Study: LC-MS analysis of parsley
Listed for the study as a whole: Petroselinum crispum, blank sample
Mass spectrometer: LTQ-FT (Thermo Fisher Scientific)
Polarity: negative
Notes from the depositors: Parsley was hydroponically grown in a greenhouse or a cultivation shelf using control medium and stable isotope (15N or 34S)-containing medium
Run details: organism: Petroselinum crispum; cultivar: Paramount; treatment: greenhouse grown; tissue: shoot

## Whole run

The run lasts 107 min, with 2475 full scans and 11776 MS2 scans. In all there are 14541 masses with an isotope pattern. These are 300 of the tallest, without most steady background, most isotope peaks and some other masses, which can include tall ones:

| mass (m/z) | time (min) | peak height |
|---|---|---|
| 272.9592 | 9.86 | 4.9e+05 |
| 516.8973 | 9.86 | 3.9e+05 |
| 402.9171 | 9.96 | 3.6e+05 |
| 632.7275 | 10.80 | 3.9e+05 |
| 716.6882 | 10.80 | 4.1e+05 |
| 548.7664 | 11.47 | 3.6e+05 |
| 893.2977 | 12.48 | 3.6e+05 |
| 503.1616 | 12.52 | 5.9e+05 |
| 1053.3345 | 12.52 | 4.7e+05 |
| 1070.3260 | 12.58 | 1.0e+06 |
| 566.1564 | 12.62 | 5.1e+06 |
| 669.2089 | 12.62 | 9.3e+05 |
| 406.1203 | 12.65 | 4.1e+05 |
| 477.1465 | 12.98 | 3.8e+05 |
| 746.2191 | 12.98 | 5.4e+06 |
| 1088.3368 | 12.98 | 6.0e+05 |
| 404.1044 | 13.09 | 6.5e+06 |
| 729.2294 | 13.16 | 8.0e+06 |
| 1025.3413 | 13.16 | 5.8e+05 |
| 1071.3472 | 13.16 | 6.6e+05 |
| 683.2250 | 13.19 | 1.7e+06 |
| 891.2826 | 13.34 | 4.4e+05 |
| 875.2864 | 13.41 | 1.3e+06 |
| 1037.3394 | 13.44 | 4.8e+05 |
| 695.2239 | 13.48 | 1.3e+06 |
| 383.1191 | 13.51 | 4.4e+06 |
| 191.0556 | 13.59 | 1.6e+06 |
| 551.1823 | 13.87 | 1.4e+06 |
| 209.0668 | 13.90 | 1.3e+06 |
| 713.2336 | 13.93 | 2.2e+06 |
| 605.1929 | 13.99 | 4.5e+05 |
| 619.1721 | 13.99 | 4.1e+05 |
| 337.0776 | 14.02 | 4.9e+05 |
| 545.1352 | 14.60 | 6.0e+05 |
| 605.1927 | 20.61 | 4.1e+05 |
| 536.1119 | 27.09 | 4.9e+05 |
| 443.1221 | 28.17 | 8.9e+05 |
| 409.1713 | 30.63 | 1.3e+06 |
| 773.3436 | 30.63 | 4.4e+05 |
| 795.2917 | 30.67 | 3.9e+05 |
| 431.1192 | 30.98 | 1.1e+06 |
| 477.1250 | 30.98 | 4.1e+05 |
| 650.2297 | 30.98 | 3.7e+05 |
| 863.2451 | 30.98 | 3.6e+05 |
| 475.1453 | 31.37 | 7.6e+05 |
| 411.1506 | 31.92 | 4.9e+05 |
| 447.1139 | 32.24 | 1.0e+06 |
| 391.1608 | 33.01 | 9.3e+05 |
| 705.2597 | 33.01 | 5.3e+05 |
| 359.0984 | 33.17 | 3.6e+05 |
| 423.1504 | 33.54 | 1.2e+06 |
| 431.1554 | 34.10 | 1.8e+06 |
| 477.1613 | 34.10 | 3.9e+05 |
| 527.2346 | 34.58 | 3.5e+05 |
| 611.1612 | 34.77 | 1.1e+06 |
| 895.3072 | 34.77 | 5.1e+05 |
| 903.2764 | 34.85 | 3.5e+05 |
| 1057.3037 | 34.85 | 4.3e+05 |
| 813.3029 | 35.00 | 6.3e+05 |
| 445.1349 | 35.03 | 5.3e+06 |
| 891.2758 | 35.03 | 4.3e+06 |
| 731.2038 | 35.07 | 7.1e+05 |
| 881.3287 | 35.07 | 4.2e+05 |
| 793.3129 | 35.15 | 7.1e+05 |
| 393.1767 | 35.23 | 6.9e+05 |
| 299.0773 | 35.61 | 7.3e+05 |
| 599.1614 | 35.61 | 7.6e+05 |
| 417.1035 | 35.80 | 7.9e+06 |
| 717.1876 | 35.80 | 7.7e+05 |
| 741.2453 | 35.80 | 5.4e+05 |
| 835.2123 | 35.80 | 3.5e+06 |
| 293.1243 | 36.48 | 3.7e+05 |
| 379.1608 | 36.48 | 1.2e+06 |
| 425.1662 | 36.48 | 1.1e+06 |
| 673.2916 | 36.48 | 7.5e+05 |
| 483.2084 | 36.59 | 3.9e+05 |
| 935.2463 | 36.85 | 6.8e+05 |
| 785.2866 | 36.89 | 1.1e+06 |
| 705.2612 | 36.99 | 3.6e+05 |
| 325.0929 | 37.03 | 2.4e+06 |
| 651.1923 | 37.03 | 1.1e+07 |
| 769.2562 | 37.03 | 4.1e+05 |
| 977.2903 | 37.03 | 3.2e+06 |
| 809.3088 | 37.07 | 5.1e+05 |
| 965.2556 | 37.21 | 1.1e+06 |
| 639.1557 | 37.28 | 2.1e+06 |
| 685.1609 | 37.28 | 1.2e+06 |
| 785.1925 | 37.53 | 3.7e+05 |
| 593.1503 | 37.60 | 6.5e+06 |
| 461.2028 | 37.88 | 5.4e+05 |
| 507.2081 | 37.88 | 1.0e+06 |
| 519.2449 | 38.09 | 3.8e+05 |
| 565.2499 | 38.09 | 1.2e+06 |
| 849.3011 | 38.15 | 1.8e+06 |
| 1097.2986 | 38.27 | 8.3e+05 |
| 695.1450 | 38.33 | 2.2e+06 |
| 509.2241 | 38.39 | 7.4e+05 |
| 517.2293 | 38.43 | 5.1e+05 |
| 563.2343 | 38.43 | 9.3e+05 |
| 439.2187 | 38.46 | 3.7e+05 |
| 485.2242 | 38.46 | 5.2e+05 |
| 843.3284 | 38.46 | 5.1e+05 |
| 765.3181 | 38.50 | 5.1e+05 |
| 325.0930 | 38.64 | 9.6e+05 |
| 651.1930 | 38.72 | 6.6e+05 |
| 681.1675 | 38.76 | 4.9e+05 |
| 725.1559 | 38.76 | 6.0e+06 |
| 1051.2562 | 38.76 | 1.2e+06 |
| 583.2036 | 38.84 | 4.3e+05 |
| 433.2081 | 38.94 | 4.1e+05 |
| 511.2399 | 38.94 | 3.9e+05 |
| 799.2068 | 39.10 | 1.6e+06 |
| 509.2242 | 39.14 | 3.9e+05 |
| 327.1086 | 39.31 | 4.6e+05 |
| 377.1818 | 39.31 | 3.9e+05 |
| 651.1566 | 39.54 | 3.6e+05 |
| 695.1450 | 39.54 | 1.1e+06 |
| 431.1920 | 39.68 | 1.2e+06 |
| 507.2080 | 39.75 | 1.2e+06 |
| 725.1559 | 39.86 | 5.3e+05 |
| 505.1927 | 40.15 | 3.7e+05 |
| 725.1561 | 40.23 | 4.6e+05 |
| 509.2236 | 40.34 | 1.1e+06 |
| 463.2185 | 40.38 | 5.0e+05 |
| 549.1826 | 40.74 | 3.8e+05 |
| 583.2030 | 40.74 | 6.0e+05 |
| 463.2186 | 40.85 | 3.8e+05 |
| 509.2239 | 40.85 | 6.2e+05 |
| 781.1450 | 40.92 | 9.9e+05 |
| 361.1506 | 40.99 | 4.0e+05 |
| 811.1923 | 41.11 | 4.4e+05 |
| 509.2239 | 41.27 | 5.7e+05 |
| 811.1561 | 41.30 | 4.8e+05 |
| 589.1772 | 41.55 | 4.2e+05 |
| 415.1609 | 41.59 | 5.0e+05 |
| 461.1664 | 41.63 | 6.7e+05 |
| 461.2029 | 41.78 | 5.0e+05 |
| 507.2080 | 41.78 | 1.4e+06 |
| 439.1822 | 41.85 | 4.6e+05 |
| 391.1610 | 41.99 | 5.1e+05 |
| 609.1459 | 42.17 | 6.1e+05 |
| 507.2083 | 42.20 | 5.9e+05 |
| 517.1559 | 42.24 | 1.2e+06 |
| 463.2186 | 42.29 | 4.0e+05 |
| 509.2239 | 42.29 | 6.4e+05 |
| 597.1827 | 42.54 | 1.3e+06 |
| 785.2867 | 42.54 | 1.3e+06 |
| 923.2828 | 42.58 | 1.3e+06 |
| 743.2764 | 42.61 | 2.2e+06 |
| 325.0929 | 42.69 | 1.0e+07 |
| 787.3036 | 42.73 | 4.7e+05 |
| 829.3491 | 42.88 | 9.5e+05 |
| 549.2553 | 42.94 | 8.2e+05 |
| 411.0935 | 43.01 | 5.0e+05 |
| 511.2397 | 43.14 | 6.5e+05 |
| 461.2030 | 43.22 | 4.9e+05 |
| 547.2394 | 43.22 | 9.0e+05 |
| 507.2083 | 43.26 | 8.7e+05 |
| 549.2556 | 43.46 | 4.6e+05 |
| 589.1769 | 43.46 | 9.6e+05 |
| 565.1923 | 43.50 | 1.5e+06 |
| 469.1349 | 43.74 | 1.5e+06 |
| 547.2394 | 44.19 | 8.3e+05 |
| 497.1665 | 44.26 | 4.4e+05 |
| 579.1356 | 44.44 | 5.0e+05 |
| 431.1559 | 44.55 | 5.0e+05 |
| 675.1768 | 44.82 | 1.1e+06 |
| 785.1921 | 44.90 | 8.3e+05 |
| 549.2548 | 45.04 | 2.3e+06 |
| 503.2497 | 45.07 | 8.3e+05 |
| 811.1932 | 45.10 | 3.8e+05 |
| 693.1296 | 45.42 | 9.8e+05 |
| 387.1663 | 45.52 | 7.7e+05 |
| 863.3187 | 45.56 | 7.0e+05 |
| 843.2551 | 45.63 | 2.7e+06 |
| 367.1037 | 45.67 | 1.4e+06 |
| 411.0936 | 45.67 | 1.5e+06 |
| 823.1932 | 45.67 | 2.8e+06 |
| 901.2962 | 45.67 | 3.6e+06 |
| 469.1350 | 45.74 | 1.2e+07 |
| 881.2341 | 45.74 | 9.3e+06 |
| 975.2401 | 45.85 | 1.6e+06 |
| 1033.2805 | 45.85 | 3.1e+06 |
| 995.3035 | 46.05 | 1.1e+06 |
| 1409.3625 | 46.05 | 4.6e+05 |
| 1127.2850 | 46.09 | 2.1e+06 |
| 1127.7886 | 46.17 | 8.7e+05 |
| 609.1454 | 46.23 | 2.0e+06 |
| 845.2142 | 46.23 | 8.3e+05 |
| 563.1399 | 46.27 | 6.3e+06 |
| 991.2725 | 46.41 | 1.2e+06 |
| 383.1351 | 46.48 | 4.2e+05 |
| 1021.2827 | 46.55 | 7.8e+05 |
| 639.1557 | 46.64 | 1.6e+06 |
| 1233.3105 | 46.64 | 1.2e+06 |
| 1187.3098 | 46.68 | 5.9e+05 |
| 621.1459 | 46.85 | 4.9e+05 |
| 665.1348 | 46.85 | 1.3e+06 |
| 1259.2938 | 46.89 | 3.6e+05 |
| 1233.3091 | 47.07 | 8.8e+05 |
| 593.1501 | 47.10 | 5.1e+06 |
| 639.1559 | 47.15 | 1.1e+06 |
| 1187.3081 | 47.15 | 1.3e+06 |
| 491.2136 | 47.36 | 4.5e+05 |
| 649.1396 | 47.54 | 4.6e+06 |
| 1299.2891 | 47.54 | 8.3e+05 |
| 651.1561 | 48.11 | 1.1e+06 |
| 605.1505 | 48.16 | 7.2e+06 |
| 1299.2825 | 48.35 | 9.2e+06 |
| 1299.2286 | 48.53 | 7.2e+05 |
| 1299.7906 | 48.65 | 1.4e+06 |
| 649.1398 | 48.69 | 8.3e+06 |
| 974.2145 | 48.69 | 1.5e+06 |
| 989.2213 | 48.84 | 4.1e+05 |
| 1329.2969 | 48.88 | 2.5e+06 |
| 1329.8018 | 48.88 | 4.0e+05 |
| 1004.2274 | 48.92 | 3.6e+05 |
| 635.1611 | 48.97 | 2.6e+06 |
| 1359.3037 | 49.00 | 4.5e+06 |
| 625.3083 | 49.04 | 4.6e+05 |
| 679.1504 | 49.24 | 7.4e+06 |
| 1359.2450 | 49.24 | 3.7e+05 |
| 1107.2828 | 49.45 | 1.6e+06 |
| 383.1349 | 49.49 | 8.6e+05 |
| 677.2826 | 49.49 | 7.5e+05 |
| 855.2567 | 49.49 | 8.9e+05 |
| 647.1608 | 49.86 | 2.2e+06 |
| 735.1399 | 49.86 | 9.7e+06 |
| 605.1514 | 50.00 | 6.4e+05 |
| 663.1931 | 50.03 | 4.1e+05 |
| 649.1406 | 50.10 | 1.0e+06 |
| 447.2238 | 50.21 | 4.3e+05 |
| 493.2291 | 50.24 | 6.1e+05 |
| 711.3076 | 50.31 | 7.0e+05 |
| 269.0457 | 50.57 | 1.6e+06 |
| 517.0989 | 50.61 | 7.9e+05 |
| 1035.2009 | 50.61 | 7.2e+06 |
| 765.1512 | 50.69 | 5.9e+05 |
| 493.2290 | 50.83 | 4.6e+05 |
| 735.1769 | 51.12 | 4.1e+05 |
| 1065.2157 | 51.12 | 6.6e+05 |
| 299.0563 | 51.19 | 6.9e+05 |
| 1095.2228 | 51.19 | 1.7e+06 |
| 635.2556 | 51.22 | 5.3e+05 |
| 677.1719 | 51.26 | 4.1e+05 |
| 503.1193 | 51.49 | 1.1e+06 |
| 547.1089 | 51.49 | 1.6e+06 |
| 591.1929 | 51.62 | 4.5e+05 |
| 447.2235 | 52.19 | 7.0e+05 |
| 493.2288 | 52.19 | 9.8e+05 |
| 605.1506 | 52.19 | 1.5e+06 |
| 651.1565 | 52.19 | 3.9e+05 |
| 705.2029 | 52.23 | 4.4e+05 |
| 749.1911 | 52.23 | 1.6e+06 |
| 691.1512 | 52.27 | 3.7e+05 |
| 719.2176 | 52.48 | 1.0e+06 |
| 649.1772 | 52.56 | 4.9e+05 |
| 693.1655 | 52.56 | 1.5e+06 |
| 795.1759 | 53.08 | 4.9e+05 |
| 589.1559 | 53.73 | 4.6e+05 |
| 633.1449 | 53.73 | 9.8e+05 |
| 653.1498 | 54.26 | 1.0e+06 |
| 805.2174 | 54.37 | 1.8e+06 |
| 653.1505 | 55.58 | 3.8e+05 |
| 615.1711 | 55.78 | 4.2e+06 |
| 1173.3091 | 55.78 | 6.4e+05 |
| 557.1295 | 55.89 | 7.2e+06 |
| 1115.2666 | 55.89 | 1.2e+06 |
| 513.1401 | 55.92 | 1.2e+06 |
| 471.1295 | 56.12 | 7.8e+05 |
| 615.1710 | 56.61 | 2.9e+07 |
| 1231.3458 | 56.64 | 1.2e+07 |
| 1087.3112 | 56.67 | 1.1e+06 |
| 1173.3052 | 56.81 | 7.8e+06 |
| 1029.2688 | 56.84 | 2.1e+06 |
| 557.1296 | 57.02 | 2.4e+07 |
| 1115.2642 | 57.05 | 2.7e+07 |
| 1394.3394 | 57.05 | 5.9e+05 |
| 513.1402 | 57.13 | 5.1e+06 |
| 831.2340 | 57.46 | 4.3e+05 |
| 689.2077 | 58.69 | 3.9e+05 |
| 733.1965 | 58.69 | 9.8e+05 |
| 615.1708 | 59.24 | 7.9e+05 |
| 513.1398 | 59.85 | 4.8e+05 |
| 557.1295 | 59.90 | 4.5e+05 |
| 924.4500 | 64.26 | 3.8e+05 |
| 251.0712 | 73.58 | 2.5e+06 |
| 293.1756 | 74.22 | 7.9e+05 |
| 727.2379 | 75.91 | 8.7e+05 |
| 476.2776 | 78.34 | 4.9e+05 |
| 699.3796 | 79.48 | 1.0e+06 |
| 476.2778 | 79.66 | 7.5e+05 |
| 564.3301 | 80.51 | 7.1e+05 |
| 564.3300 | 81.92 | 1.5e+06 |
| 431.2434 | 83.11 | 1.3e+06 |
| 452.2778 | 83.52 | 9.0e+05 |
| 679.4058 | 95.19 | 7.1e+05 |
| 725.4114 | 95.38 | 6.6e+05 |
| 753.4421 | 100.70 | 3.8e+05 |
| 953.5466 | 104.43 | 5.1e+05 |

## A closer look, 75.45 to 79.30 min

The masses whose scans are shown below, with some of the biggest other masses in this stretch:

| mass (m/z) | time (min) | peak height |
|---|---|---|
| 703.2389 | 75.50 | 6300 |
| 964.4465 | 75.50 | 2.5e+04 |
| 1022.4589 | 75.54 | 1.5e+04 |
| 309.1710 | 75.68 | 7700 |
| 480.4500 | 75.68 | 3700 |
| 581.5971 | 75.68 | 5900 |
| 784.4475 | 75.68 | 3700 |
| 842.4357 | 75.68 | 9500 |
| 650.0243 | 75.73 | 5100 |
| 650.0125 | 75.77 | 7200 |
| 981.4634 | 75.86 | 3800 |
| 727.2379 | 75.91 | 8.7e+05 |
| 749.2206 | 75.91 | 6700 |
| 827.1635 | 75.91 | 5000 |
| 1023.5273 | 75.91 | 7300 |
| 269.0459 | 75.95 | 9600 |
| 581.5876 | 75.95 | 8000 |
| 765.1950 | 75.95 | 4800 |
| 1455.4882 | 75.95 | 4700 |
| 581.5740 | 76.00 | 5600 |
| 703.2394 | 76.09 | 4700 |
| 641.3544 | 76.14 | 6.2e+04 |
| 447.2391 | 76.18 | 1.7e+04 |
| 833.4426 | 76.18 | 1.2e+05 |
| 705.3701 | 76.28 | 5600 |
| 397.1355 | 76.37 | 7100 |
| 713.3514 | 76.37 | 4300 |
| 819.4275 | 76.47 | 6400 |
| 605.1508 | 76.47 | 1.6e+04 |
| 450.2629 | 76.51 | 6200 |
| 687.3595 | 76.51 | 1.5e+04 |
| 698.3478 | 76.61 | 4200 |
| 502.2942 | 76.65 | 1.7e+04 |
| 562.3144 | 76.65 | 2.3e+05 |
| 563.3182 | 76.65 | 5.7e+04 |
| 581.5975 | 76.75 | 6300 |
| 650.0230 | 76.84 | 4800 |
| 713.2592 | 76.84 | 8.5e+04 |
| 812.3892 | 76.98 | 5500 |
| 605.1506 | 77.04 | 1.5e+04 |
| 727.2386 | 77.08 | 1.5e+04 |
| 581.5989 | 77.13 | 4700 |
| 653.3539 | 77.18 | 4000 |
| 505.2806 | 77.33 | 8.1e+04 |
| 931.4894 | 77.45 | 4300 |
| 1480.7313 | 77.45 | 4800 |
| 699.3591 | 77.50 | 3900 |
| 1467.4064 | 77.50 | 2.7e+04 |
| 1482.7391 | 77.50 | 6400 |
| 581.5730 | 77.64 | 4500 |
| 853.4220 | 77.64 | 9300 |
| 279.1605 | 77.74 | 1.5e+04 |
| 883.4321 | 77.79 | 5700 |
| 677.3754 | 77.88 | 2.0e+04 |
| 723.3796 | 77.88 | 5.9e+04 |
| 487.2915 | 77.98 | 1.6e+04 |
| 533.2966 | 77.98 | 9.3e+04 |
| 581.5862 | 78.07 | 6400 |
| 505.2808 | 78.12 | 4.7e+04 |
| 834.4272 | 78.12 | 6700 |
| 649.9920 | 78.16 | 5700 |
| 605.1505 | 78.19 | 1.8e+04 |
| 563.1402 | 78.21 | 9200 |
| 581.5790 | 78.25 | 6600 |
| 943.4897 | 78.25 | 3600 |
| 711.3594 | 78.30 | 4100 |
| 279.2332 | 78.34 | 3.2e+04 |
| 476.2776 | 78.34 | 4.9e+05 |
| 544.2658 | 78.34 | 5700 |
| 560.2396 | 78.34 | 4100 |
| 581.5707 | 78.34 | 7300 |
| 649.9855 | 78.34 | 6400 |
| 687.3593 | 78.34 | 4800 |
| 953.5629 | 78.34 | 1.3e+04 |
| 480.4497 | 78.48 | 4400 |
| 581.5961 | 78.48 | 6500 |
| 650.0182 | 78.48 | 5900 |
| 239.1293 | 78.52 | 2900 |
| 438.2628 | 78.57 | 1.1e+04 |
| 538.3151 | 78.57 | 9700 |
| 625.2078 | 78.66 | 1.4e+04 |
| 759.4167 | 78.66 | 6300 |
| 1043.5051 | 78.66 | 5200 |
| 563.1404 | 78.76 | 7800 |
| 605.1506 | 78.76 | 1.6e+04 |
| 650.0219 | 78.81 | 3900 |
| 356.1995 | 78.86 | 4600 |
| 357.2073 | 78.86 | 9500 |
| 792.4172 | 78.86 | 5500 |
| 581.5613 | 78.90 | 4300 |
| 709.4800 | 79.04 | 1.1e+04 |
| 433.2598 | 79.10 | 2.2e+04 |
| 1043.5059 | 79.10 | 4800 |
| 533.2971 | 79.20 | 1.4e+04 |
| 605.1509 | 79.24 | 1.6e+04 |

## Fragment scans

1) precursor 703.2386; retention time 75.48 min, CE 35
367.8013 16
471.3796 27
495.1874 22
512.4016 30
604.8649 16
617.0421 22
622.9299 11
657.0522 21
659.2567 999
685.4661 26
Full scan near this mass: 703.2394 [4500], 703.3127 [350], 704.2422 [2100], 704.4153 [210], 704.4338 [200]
Ranked ion formulas (unconfirmed): C31H44O16P- 0.38.

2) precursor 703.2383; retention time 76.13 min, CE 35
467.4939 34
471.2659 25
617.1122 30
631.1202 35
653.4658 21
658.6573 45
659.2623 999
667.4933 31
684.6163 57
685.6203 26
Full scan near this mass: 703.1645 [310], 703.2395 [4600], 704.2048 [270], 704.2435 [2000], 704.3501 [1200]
Not annotated.

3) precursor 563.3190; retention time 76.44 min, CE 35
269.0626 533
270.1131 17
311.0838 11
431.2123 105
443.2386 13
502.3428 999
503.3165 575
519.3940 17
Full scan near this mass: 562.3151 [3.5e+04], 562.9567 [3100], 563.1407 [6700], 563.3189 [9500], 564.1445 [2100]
Best ion formula, uncertain: C27H49NO9P-. The selected precursor is its M+1 isotope peak. The spectrum may be mixed.

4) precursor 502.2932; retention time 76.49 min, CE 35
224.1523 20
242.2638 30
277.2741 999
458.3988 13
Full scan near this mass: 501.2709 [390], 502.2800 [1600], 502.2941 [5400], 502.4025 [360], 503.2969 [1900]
Best ion formula, uncertain: C25H45NO7P-. This ion alone may not settle the call.

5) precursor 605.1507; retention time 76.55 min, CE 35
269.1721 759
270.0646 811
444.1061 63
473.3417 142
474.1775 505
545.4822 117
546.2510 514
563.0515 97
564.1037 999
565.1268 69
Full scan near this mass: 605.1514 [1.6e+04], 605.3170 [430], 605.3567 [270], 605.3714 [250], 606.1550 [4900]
Best ion formula, uncertain: C28H29O15-. This scan alone may not settle the call. Much of the strong signal is not assigned to this ion.

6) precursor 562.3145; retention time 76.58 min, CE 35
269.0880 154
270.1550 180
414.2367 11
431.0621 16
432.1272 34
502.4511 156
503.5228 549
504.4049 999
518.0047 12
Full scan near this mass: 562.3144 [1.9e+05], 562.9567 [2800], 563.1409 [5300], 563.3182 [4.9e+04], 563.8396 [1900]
Best ion formula, uncertain: C27H49NO9P-. This scan alone may not settle the call. Much of the strong signal is not assigned to this ion.

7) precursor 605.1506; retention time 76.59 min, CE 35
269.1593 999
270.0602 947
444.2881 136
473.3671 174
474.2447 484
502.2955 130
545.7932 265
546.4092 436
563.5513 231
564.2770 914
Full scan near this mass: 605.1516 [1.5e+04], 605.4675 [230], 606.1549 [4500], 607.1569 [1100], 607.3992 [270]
Best ion formula, uncertain: C28H29O15-. This scan alone may not settle the call. Much of the strong signal is not assigned to this ion.

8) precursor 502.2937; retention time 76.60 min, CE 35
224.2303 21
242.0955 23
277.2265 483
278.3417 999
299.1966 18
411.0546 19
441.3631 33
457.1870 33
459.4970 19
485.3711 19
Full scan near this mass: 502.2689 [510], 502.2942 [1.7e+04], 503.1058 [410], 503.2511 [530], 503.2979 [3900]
Best ion formula, uncertain: C25H45NO7P-. This ion alone may not settle the call. Much of the strong signal is not assigned to this ion.

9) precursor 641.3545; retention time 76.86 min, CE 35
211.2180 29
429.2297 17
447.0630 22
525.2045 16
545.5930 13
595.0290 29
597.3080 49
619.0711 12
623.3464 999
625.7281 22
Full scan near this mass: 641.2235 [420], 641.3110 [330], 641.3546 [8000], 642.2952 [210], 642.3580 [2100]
Neutral losses: H2O to 623.3464. Ranked ion formulas (unconfirmed): C40H47F2N2O3- 0.79; C34H49N4O8- 0.18. Top candidate: [M-H]- of C40H48F2N2O3.

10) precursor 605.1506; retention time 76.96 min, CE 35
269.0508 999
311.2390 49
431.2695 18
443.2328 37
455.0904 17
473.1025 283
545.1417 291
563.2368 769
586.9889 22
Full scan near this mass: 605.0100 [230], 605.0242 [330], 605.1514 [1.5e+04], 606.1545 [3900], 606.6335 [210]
Best ion formula, uncertain: C28H29O15-. This scan alone may not settle the call. Much of the strong signal is not assigned to this ion.

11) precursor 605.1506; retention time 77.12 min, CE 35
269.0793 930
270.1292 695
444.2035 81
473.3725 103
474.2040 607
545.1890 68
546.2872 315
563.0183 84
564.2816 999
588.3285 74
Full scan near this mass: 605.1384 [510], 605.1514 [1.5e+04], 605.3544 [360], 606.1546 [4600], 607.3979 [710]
Best ion formula, uncertain: C28H29O15-. Much of the strong signal is not assigned to this ion.

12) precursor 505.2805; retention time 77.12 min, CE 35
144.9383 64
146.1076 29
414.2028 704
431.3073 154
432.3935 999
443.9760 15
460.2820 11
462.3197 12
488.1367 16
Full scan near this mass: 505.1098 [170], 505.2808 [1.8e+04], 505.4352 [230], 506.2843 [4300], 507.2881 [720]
Best ion formula, uncertain: C28H41O8-. Much of the strong signal is not assigned to this ion.

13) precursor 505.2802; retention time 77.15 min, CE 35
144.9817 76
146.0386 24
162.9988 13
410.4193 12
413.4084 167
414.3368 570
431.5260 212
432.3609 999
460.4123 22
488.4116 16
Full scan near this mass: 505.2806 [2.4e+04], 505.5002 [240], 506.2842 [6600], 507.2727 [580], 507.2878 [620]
Best ion formula, uncertain: C28H41O8-. This scan alone may not settle the call. Much of the strong signal is not assigned to this ion.

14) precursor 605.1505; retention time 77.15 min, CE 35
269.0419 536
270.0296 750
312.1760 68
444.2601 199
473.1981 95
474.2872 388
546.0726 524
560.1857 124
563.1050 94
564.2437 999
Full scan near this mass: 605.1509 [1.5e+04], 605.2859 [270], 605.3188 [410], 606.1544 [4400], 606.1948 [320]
Best ion formula, uncertain: C28H29O15-. Much of the strong signal is not assigned to this ion.

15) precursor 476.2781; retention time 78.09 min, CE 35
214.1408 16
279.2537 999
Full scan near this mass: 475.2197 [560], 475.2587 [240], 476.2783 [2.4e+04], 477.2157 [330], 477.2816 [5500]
Best ion formula, uncertain: C23H43NO7P-. This scan alone may not settle the call.

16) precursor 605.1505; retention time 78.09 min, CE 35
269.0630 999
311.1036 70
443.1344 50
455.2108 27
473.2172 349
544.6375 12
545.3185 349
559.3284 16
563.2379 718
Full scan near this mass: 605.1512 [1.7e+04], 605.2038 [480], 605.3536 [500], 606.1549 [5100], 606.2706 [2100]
Best ion formula, uncertain: C28H29O15-. This scan alone may not settle the call. Much of the strong signal is not assigned to this ion.

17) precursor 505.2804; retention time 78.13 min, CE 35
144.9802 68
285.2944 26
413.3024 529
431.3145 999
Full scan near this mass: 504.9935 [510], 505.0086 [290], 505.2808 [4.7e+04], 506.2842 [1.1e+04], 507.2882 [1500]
Best ion formula, uncertain: C28H41O8-. This scan alone may not settle the call. Much of the strong signal is not assigned to this ion.

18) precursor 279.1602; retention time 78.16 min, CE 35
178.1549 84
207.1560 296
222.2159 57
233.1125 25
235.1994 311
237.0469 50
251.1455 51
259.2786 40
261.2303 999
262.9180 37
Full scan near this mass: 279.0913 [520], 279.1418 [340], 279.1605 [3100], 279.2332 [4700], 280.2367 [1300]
Best ion formula, uncertain: C16H23O4-. This scan alone may not settle the call. Much of the strong signal is not assigned to this ion. The spectrum may be mixed.

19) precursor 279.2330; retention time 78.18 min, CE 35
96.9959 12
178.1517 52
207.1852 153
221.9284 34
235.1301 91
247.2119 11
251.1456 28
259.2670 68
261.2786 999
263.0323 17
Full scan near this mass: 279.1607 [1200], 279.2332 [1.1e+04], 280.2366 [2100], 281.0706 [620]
Best ion formula, uncertain: C18H31O2-. Much of the strong signal is not assigned to this ion.

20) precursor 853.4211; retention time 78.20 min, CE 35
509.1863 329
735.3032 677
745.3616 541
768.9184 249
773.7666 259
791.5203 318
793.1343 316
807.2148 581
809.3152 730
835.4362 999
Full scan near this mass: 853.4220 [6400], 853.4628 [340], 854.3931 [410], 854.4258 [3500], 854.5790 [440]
Best ion formula, uncertain: C43H65O17-. Much of the strong signal is not assigned to this ion.

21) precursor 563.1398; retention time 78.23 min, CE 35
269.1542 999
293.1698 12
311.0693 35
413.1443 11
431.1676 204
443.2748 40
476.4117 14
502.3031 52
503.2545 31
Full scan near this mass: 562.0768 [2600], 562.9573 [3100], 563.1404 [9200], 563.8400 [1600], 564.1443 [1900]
C26H27O14-; most likely C26H28O14 as [M-H]-. No structure assigned. This scan alone may not settle the call. Estimated probability 0.82.
Fragment ions: 269.1542 C18H21O2-
Possible structures for C26H28O14 [M-H]- (probability): 26% Apiin, O=c1cc(-c2ccc(O)cc2)oc2cc(OC3OC(CO)C(O)C(O)C3OC3OCC(O)(CO)C3O)cc(O)c12; 5% O=c1cc(-c2ccc(O)cc2)oc2cc(OC3OC(CO)C(OC4OCC(O)(CO)C4O)C(O)C3O)cc(O)c12; 4% O=c1cc(-c2ccc(OC3OC(CO)C(OC4OC(CO)C(O)C4O)C(O)C3O)cc2)oc2cc(O)cc(O)c12; 4% lucidin 3-O-beta-primveroside, O=C1c2ccccc2C(=O)c2c1cc(OC1OC(COC3OCC(O)C(O)C3O)C(O)C(O)C1O)c(CO)c2O; 4% O=c1cc(-c2ccc(O)cc2)oc2cc(OC3OC(CO)C(O)C(O)C3OC3OCC(O)C(O)C3O)cc(O)c12; 57% something else

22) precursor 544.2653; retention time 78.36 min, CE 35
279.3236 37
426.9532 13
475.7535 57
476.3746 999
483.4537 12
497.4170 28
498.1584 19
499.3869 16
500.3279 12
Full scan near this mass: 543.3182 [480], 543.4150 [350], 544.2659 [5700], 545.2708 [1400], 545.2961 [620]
Best ion formula, uncertain: C24H44NNaO9P-. This ion alone may not settle the call. Much of the strong signal is not assigned to this ion.

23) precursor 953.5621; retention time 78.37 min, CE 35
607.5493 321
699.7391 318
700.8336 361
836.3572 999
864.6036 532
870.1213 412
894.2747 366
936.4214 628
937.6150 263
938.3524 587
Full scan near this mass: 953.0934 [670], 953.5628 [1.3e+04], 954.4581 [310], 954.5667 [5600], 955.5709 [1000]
Best ion formula, uncertain: C46H87N2O14P2-. This ion alone may not settle the call. Much of the strong signal is not assigned to this ion.

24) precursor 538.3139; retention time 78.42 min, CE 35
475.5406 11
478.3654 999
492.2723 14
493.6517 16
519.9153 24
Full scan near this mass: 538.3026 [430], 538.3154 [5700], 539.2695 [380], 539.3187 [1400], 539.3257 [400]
Best ion formula, uncertain: C25H49NO9P-. This scan alone may not settle the call. Much of the strong signal is not assigned to this ion.

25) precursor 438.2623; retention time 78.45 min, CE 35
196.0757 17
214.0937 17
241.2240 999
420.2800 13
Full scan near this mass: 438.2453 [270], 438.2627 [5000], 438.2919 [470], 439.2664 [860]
Best ion formula, uncertain: C20H41NO7P-.

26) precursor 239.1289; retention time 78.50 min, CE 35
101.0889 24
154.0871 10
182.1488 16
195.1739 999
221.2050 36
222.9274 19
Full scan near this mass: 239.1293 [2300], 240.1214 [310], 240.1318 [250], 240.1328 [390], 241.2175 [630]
Best ion formula, uncertain: C13H19O4-. Much of the strong signal is not assigned to this ion.

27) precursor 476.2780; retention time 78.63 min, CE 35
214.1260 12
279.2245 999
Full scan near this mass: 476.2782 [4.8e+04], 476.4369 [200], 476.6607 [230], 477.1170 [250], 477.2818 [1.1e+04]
Best ion formula, uncertain: C23H43NO7P-. This scan alone may not settle the call. Estimated probability 0.70.

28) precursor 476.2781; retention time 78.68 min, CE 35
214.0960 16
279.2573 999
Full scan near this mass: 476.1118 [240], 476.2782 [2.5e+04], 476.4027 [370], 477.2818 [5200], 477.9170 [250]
C23H43NO7P-; most likely C23H44NO7P as [M-H]-. No structure assigned. Estimated probability 0.78. Class: Glycerophospholipids. This scan alone may not settle the call.

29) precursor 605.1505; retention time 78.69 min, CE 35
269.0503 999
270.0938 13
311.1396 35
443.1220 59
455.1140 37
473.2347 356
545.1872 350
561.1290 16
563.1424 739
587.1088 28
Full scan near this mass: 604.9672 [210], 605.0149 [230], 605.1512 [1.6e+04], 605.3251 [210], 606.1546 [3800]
Best ion formula, uncertain: C28H29O15-. This scan alone may not settle the call. Estimated probability 0.70.
Fragment ions: 563.1424 C26H27O14- (C2H2O lost); 269.0503 C8H13O10-

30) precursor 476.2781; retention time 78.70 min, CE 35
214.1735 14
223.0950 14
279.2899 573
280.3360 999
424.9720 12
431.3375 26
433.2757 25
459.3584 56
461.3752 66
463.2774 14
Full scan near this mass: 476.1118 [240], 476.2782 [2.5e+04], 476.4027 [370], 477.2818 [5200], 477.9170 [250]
Best ion formula, uncertain: C23H43NO7P-. This scan alone may not settle the call. Much of the strong signal is not assigned to this ion.

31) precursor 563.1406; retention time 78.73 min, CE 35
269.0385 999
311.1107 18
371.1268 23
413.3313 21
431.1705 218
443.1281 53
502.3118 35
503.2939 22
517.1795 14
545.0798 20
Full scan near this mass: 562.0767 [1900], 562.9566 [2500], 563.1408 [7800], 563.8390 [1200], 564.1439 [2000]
The ion is C26H27O14-. This scan alone may not settle the call.

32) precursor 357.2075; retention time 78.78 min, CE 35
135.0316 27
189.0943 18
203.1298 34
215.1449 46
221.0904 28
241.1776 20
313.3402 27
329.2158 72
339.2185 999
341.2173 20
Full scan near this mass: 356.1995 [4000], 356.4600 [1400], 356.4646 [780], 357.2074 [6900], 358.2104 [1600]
Best ion formula, uncertain: C22H29O4-. This scan alone may not settle the call. Much of the strong signal is not assigned to this ion.

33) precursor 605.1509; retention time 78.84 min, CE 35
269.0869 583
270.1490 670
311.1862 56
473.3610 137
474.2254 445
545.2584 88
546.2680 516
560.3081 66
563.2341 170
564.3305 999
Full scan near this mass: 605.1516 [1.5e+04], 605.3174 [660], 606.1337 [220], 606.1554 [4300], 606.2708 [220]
Best ion formula, uncertain: C28H29O15-. Much of the strong signal is not assigned to this ion.

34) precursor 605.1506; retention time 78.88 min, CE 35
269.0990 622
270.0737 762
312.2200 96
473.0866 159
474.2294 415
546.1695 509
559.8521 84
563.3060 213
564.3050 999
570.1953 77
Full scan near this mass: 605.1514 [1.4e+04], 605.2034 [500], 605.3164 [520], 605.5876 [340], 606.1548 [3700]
Best ion formula, uncertain: C28H29O15-. This scan alone may not settle the call. Much of the strong signal is not assigned to this ion.

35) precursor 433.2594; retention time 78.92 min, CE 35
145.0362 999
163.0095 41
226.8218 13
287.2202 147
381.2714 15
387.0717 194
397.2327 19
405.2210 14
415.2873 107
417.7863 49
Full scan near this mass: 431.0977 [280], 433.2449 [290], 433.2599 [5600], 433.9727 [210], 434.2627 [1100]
Best ion formula, uncertain: C25H37O6-. This scan alone may not settle the call. Much of the strong signal is not assigned to this ion.

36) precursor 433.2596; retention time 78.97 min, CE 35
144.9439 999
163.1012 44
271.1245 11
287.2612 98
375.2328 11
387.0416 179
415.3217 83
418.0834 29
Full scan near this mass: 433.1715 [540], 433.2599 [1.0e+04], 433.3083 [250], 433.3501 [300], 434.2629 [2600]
Best ion formula, uncertain: C25H37O6-. This scan alone may not settle the call. Much of the strong signal is not assigned to this ion.

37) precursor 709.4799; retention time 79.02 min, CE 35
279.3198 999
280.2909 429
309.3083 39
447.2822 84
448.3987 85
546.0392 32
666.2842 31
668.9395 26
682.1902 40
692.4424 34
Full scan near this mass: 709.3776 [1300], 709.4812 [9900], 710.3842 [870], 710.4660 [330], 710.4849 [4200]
Best ion formula, uncertain: C40H70O8P-. This scan alone may not settle the call. Much of the strong signal is not assigned to this ion.

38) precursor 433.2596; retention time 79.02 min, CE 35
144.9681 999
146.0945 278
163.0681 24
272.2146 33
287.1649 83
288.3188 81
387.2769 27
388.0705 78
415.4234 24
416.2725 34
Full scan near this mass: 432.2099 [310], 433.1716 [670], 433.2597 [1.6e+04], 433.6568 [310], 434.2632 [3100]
Best ion formula, uncertain: C25H37O6-. This scan alone may not settle the call. Much of the strong signal is not assigned to this ion.

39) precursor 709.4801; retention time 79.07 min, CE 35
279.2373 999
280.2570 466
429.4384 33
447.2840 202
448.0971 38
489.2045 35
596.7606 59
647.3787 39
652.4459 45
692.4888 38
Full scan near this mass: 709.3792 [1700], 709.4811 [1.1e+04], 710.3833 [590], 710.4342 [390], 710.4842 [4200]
Best ion formula, uncertain: C40H70O8P-. This scan alone may not settle the call. Much of the strong signal is not assigned to this ion.

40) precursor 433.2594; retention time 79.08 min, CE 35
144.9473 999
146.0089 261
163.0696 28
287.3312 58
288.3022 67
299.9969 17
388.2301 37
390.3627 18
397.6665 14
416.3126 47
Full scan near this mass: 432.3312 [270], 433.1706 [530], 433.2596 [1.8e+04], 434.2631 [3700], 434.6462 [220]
Best ion formula, uncertain: C25H37O6-. This scan alone may not settle the call. Much of the strong signal is not assigned to this ion.

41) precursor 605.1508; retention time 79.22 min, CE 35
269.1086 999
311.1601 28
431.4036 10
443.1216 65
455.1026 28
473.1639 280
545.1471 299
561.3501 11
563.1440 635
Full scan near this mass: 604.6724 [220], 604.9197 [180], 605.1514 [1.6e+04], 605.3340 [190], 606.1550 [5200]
Best ion formula, uncertain: C28H29O15-. This scan alone may not settle the call. Much of the strong signal is not assigned to this ion.

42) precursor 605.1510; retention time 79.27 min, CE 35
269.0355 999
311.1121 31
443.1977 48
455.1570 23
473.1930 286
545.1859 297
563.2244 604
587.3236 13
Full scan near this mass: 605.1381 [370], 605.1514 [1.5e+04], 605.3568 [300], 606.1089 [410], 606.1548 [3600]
Best ion formula, uncertain: C28H29O15-. This scan alone may not settle the call. Much of the strong signal is not assigned to this ion.

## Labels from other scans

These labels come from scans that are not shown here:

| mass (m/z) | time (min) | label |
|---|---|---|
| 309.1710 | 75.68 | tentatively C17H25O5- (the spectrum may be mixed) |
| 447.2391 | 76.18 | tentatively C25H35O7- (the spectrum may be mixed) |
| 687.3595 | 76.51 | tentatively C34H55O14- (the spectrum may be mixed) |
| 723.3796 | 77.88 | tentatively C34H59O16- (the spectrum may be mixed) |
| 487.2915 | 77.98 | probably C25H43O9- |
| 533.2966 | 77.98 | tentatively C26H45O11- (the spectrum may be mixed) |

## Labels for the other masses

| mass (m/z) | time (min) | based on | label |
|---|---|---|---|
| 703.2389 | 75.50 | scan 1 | unassigned |
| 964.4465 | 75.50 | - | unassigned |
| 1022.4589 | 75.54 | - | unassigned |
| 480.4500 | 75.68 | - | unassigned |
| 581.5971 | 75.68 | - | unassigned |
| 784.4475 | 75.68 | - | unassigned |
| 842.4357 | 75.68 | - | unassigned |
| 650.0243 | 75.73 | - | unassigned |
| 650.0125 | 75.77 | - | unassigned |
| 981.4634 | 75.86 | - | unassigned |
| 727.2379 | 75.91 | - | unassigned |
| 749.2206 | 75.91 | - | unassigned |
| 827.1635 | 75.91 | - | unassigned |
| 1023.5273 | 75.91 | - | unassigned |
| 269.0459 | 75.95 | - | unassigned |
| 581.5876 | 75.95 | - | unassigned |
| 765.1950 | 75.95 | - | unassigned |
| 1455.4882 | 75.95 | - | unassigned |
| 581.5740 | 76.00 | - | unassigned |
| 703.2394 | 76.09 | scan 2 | unassigned |
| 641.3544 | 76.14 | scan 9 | unassigned |
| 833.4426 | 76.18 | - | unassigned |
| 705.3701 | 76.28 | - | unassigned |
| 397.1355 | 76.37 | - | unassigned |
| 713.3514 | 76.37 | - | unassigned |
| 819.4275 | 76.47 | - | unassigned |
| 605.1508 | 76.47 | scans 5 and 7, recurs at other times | tentatively C28H29O15- (the spectrum may be mixed) (perhaps background, or a peak's tail) |
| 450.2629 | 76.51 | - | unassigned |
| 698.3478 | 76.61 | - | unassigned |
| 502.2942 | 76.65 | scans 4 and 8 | tentatively C25H45NO7P- |
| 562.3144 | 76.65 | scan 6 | tentatively C27H49NO9P- (the spectrum may be mixed) |
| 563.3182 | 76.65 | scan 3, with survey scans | probably an isotope peak of 562.3144 |
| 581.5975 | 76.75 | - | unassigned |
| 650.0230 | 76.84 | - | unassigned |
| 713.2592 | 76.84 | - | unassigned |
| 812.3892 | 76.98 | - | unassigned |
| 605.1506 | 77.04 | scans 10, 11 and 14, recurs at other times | tentatively C28H29O15- (the spectrum may be mixed) (perhaps background, or a peak's tail) |
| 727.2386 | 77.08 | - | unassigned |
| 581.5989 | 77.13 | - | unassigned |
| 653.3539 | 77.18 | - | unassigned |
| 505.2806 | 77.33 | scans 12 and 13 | tentatively C28H41O8- (the spectrum may be mixed) |
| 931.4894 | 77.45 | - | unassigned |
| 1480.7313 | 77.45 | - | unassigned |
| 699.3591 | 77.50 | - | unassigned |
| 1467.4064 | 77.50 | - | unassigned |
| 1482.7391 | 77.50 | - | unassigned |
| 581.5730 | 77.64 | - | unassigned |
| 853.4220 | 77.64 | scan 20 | tentatively C43H65O17- (the spectrum may be mixed) |
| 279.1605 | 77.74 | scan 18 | tentatively C16H23O4- (the spectrum may be mixed) |
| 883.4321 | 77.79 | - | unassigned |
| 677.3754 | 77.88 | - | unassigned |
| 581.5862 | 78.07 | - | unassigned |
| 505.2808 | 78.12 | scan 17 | tentatively C28H41O8- (the spectrum may be mixed) |
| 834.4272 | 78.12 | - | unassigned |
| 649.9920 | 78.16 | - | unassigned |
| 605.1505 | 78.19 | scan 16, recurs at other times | tentatively C28H29O15- (the spectrum may be mixed) (perhaps background, or a peak's tail) |
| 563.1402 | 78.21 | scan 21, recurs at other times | probably C26H28O14 [M-H]- (perhaps background, or a peak's tail) |
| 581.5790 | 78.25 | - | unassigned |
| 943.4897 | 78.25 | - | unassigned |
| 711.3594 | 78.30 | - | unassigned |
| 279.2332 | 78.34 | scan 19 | tentatively C18H31O2- (the spectrum may be mixed) |
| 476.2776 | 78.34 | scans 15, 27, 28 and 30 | probably C23H44NO7P [M-H]- |
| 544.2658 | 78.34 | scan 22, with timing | probably [M-H+HCOONa]- of the molecule that gives 476.2776 (C23H44NO7P) |
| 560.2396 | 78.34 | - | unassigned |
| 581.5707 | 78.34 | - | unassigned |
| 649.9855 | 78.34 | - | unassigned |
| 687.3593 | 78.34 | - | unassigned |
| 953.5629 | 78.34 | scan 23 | tentatively C46H87N2O14P2- (the spectrum may be mixed) |
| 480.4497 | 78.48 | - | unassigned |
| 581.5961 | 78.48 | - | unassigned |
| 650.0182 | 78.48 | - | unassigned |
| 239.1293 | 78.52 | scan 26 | tentatively C13H19O4- (the spectrum may be mixed) |
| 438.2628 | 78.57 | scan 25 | tentatively C20H41NO7P- |
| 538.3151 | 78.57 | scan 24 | tentatively C25H49NO9P- (the spectrum may be mixed) |
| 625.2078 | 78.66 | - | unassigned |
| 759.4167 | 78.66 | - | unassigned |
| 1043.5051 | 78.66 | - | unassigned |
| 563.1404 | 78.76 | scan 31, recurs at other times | probably C26H27O14- (perhaps background, or a peak's tail) |
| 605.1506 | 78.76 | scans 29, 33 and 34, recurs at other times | tentatively C28H29O15- (perhaps background, or a peak's tail) |
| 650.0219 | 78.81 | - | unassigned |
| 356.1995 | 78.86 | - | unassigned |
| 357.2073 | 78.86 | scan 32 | tentatively C22H29O4- (the spectrum may be mixed) |
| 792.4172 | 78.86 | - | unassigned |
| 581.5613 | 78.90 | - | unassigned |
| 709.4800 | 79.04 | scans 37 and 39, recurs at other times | tentatively C40H70O8P- (the spectrum may be mixed) (perhaps background, or a peak's tail) |
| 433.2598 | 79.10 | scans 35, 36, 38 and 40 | tentatively C25H37O6- (the spectrum may be mixed) |
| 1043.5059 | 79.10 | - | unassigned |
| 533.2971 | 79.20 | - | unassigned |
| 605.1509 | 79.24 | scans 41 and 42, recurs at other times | tentatively C28H29O15- (the spectrum may be mixed) (perhaps background, or a peak's tail) |

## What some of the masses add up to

- At 78.34 min, 2 masses probably come from one molecule, C23H44NO7P: 476.2776 [M-H]- and 544.2658 [M-H+HCOONa]-.